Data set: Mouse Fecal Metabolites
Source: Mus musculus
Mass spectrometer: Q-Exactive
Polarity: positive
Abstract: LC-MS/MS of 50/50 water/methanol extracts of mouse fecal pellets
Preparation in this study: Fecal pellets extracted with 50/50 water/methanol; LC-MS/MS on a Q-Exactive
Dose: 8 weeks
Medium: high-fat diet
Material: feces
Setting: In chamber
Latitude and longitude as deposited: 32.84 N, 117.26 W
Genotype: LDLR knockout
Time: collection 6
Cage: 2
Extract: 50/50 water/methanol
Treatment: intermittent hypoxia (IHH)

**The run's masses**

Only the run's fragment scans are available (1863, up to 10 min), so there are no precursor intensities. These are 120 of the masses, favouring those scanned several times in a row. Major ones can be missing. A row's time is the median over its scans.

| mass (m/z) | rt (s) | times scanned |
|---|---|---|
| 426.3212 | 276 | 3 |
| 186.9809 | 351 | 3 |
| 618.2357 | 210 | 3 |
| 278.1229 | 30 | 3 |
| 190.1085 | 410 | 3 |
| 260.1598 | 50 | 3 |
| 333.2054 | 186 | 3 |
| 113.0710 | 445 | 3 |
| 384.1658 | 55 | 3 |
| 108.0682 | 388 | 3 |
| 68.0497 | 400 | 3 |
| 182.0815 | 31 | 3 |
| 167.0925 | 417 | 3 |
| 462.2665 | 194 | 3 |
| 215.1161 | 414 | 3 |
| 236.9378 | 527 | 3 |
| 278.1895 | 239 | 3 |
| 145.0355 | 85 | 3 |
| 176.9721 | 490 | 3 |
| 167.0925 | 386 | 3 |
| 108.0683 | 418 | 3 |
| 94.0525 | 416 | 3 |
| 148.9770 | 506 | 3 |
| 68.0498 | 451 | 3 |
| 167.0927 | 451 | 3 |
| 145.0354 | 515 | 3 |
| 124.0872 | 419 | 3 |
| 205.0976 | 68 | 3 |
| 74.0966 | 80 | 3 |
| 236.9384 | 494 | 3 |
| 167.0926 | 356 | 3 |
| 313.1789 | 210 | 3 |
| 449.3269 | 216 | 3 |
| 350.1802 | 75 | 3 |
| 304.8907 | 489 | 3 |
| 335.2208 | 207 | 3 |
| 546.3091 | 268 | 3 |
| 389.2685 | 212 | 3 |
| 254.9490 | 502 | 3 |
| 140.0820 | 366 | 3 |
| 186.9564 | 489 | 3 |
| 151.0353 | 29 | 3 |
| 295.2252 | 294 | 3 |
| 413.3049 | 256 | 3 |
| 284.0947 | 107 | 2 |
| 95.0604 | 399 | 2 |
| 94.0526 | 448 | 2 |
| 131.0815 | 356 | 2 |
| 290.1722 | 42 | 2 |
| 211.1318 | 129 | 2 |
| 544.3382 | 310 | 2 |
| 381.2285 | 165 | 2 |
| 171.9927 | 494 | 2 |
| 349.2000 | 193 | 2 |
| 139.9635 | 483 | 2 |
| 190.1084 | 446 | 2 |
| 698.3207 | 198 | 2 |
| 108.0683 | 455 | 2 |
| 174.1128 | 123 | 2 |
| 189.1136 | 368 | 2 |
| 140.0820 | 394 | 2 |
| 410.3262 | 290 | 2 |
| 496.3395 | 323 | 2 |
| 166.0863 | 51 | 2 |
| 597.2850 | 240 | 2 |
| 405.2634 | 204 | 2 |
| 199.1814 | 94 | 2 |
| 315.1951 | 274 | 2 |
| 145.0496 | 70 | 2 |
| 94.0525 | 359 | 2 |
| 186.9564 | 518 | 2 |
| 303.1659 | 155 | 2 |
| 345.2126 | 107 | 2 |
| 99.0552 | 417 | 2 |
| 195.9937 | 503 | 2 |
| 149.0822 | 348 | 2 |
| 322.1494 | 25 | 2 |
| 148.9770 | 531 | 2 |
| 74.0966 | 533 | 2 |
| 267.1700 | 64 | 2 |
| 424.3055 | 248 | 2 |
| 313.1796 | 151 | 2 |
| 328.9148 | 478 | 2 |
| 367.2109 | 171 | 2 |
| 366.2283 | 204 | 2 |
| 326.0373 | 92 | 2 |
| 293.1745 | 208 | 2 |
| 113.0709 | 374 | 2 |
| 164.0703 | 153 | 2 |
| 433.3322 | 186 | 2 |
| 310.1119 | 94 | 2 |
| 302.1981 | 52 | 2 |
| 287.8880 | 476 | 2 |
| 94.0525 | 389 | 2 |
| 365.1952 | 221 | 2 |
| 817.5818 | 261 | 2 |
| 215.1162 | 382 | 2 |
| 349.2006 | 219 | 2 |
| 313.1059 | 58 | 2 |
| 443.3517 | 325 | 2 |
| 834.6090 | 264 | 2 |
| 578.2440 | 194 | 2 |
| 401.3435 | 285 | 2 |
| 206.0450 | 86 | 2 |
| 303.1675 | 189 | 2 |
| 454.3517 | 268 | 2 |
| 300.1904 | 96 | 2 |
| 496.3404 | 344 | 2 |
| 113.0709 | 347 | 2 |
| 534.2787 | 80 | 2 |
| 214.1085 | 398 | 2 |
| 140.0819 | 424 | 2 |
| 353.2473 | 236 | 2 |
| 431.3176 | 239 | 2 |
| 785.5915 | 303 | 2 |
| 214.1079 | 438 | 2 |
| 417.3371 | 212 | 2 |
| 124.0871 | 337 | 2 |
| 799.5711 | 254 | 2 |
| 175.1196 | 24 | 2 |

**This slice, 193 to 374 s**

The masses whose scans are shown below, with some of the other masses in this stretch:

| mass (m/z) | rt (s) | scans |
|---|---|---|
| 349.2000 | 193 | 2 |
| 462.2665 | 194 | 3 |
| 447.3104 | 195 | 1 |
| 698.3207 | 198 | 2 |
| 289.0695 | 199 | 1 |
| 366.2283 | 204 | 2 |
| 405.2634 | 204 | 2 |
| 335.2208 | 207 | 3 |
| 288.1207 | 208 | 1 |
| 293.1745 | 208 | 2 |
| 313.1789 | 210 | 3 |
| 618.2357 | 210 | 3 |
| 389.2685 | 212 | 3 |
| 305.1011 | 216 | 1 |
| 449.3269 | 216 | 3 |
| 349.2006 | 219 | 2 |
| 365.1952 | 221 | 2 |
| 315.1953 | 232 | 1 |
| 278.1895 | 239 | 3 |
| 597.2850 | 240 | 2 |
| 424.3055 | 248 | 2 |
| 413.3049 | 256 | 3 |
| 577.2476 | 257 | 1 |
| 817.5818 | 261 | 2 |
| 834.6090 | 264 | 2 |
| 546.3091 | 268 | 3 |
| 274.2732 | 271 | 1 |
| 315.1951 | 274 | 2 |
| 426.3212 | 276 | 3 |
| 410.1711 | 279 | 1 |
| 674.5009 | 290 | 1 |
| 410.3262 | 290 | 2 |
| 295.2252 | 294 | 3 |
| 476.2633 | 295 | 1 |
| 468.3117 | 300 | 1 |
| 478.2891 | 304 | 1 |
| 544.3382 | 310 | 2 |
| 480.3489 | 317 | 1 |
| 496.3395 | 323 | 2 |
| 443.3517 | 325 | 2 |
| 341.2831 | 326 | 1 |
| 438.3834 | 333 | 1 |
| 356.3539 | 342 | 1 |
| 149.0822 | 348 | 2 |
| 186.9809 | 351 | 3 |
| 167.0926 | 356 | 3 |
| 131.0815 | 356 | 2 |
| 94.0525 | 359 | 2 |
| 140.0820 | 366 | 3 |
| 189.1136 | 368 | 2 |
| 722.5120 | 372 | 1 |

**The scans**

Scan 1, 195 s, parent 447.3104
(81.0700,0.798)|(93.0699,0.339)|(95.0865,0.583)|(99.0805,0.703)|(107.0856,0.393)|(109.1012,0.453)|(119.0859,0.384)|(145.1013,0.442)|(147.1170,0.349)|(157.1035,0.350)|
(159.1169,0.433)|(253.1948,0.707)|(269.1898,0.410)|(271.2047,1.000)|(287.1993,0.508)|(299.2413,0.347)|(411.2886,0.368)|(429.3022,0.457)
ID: Assigned ions: 271.2047 C19H27O+, 253.1948 C19H25+, 81.0700 C6H9+. The ion is C27H43O5+.

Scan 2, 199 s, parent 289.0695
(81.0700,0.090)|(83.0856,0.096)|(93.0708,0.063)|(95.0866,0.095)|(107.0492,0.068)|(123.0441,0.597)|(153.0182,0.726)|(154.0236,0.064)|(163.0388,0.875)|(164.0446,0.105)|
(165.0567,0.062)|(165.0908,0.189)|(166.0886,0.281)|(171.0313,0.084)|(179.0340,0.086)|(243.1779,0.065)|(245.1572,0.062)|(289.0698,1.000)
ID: C15H13O6+; most likely C15H12O6 as [M+H]+. No structure assigned. Likely class: Linear 1,3-diarylpropanoids.
Possible structures for C15H12O6 [M+H]+ (probability): 2',3,4,4',6'-pentahydroxychalcone, O=C(C=Cc1ccc(O)c(O)c1)c1c(O)cc(O)cc1O (0.14) | Eriodictyol, O=C1CC(c2ccc(O)c(O)c2)Oc2cc(O)cc(O)c21 (0.07) | something else (0.79)

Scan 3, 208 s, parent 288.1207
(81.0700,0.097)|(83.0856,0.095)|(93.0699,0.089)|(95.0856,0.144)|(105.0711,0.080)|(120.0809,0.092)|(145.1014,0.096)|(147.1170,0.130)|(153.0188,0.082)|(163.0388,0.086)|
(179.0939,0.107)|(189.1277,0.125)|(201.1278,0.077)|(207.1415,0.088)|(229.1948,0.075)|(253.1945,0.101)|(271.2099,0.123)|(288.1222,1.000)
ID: Low-mass fragments fit 147.1170 C11H15+, 145.1014 C11H13+, 95.0856 C7H11+, 83.0856 C6H11+, 81.0700 C6H9+.

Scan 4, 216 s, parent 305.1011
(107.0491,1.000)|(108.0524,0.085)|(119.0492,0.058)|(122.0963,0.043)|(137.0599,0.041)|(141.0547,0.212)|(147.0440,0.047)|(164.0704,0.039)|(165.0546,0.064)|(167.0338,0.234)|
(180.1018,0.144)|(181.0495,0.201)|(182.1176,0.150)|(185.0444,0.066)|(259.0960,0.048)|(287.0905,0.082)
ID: C16H17O6+; most likely C16H16O6 as [M+H]+. No structure assigned.
Possible structures for C16H16O6 [M+H]+ (probability): COc1cc(O)c(C(=O)C(O)Cc2ccc(O)cc2)c(O)c1 (0.23) | COc1cc(O)cc(O)c1C(=O)C(O)Cc1ccc(O)cc1 (0.09) | something else (0.68)

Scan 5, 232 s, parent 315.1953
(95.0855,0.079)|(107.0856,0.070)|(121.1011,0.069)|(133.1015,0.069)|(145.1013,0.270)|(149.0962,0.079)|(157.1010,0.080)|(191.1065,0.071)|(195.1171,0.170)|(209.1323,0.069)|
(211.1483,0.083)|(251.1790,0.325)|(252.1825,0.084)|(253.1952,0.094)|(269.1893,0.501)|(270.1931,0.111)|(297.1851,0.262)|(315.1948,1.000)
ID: Fragments: 269.1893 C19H25O+, 251.1790 C19H23+, 145.1013 C11H13+. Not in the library, but it fragments like 9-hydroxy-7-(2-hydroxypropan-2-yl)-1,4a-dimethyl-2,3,4,9,10,10a-hexahydrophenanthrene-1-carboxylic acid (CC(C)(O)c1ccc2c(c1)C(O)CC1C(C)(C(=O)O)CCCC21C) offset by -18.0106 = -H2O. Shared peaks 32, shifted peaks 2. That gives C20H27O3+. The scaffold is a hypothesis.

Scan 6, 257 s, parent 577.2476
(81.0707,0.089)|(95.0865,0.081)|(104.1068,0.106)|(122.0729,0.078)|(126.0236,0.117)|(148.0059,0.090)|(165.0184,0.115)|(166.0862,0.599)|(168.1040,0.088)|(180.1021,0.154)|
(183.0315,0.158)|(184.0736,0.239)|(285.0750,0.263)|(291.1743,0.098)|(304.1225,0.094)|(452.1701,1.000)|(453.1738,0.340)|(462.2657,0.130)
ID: Assigned product ions: 452.1701 C26H24F2NO4+, 285.0750 C16H13O5+. Best formula C33H34F2N2O5 as [M+H]+; not identified further.

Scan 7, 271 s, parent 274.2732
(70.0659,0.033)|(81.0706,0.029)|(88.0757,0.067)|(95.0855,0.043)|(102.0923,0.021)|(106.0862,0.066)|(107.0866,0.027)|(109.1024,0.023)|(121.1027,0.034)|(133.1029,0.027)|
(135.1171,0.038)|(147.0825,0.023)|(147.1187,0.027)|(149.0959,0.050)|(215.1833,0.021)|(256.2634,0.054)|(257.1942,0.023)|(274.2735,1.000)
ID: Fragment formulas: 256.2634 C16H34NO+, 135.1171 C10H15+, 95.0855 C7H11+, 81.0706 C6H9+. The ion is C16H36NO2+.

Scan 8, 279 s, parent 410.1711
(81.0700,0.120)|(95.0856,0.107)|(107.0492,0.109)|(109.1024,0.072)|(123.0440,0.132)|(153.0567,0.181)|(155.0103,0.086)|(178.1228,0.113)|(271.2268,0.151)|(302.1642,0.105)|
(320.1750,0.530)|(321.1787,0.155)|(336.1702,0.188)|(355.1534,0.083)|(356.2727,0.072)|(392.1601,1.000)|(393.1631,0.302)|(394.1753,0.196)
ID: C20H23F3N3O3+ fits the precursor's mass; [M+H]+ of C20H22F3N3O3. Structure not assigned.

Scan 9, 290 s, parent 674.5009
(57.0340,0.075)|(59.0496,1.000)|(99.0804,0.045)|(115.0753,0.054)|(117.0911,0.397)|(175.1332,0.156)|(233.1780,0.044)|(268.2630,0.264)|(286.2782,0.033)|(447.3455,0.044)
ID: The ion is C33H72NO12+. Likely class: Organooxygen compounds.

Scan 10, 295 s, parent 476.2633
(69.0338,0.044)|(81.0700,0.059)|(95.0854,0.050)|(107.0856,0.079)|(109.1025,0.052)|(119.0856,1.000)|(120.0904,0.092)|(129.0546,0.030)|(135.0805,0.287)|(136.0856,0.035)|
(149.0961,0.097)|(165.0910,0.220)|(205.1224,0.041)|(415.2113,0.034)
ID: Assigned ions: 415.2113 C24H31O6+, 149.0961 C10H13O+, 135.0805 C9H11O+, 119.0856 C9H11+, 107.0856 C8H11+, 69.0338 C4H5O+. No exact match. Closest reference: Eplerenone, COC(=O)C1C=C2CC(=O)CCC2(C)C23OC2CC2(C)C(CCC24CCC(=O)O4)C13 ([M+NH4]+ 432.2381), shifted by +44.0262 (+C2H4O). 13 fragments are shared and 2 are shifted. That gives C26H34O7 ([M+NH4]+). The scaffold is a hypothesis.

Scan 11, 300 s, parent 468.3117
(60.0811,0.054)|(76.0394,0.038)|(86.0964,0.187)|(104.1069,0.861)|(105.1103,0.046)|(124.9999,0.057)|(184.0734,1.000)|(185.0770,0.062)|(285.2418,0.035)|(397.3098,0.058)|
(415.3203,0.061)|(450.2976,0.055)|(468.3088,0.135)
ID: Assigned product ions: 184.0734 C5H15NO4P+, 104.1069 C5H14NO+, 86.0964 C5H12N+. [M]+ of LPC 14:0, C22H47NO7P; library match, given at the level the spectrum supports.

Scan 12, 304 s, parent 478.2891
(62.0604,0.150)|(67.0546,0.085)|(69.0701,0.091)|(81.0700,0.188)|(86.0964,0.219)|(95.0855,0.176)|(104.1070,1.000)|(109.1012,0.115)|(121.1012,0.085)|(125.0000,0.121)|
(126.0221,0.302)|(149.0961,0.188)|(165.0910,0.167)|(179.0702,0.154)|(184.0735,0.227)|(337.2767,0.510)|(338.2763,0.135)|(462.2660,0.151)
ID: The ion is C23H45NO7P+.

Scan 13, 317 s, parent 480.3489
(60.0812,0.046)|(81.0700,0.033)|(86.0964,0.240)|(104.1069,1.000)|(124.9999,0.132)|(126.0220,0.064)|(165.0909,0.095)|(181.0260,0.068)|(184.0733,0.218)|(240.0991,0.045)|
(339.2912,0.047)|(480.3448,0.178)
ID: The ion is C24H51NO6P+. Likely class: Glycerophospholipids.

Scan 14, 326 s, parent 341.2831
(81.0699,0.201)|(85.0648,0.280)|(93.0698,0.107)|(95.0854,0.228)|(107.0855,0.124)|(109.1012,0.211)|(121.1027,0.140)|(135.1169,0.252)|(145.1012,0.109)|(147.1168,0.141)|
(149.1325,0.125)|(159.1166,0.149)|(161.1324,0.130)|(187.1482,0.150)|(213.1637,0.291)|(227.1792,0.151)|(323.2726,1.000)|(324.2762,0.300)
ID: Lithocholic acid, C24H40O3, [M+H-2H2O]+, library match (level 2). SMILES CC(CCC(=O)O)C1CCC2C3CCC4CC(O)CCC4(C)C3CCC12C. (Lipids and lipid-like molecules / Steroids and steroid derivatives)

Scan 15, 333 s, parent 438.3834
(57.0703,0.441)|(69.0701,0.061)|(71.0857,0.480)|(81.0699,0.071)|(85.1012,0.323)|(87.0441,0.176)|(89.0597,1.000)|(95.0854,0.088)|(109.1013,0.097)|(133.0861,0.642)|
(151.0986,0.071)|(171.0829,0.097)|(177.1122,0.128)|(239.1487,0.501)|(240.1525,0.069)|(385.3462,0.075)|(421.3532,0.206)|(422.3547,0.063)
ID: Low-mass fragments fit 89.0597 C4H9O2+, 87.0441 C4H7O2+, 85.1012 C6H13+, 71.0857 C5H11+, 57.0703 C4H9+. Often a marker: 89.0597 (polyethylene glycol unit); isomers are possible.

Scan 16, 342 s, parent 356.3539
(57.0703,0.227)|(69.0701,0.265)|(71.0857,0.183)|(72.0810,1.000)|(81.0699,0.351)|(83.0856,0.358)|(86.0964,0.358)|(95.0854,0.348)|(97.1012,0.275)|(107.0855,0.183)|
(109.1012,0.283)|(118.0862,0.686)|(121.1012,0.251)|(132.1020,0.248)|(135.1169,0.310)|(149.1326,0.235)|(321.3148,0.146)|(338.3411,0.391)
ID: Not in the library, but it fragments like FA 22:1 offset by +17.0265 = +H3N. 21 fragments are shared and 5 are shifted. That gives C22H46NO2+. Treat the relationship as a lead only.

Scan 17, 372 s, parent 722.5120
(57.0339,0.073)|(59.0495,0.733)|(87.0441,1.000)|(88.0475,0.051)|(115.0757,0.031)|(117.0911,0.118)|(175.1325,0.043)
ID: Ranked ion formulas (unconfirmed): C41H73NO7P+, score 0.45. Low-mass fragments fit 87.0441 C4H7O2+, 59.0495 C3H7O+, 57.0339 C3H5O+.

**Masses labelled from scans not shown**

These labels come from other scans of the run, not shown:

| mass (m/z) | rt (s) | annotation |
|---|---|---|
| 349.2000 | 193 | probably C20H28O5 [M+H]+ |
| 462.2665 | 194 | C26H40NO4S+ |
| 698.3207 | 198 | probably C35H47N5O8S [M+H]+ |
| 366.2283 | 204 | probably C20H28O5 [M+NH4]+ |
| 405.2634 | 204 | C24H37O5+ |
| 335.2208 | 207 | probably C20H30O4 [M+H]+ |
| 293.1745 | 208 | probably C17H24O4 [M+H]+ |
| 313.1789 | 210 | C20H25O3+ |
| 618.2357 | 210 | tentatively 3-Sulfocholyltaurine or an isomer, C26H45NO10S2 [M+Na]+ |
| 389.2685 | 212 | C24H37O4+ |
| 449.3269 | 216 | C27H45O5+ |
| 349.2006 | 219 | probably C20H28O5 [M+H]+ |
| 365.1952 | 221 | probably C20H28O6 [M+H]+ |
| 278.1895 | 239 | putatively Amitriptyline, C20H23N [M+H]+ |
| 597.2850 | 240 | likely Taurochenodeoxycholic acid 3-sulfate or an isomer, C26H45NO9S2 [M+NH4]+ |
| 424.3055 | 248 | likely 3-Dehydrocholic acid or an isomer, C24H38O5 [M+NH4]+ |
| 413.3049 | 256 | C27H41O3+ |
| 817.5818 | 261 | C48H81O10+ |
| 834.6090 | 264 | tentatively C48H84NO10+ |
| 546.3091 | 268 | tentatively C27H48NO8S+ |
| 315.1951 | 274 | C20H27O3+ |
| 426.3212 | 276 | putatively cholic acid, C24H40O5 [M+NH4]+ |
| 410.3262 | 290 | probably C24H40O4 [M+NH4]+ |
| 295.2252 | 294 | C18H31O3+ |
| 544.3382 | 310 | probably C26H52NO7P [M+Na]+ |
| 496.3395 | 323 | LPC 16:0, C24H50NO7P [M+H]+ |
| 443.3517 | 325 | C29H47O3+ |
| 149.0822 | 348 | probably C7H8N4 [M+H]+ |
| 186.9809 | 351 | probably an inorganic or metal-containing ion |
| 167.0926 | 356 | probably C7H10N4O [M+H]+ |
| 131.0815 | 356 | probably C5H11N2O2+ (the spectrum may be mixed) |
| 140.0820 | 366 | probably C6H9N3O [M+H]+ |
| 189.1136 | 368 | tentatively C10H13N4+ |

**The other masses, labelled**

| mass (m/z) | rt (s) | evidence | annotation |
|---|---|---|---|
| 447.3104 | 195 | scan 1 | C27H43O5+ |
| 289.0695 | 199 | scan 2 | probably C15H12O6 [M+H]+ |
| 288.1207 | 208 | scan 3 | no label |
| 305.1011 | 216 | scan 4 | probably C16H16O6 [M+H]+ |
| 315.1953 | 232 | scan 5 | C20H27O3+ |
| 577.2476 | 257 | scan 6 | probably C33H34F2N2O5 [M+H]+ |
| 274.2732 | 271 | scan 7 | C16H36NO2+ |
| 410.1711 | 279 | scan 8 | probably C20H22F3N3O3 [M+H]+ |
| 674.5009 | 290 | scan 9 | C33H72NO12+ |
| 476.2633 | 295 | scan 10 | probably C26H34O7 [M+NH4]+ |
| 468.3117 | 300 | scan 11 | putatively LPC 14:0, C22H47NO7P [M]+ |
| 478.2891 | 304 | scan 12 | C23H45NO7P+ |
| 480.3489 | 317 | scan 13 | C24H51NO6P+ |
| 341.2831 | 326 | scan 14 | putatively Lithocholic acid, C24H40O3 [M+H-2H2O]+ |
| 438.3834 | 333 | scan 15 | no label |
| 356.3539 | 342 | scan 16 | C22H46NO2+ |
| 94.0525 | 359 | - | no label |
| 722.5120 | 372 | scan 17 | no label |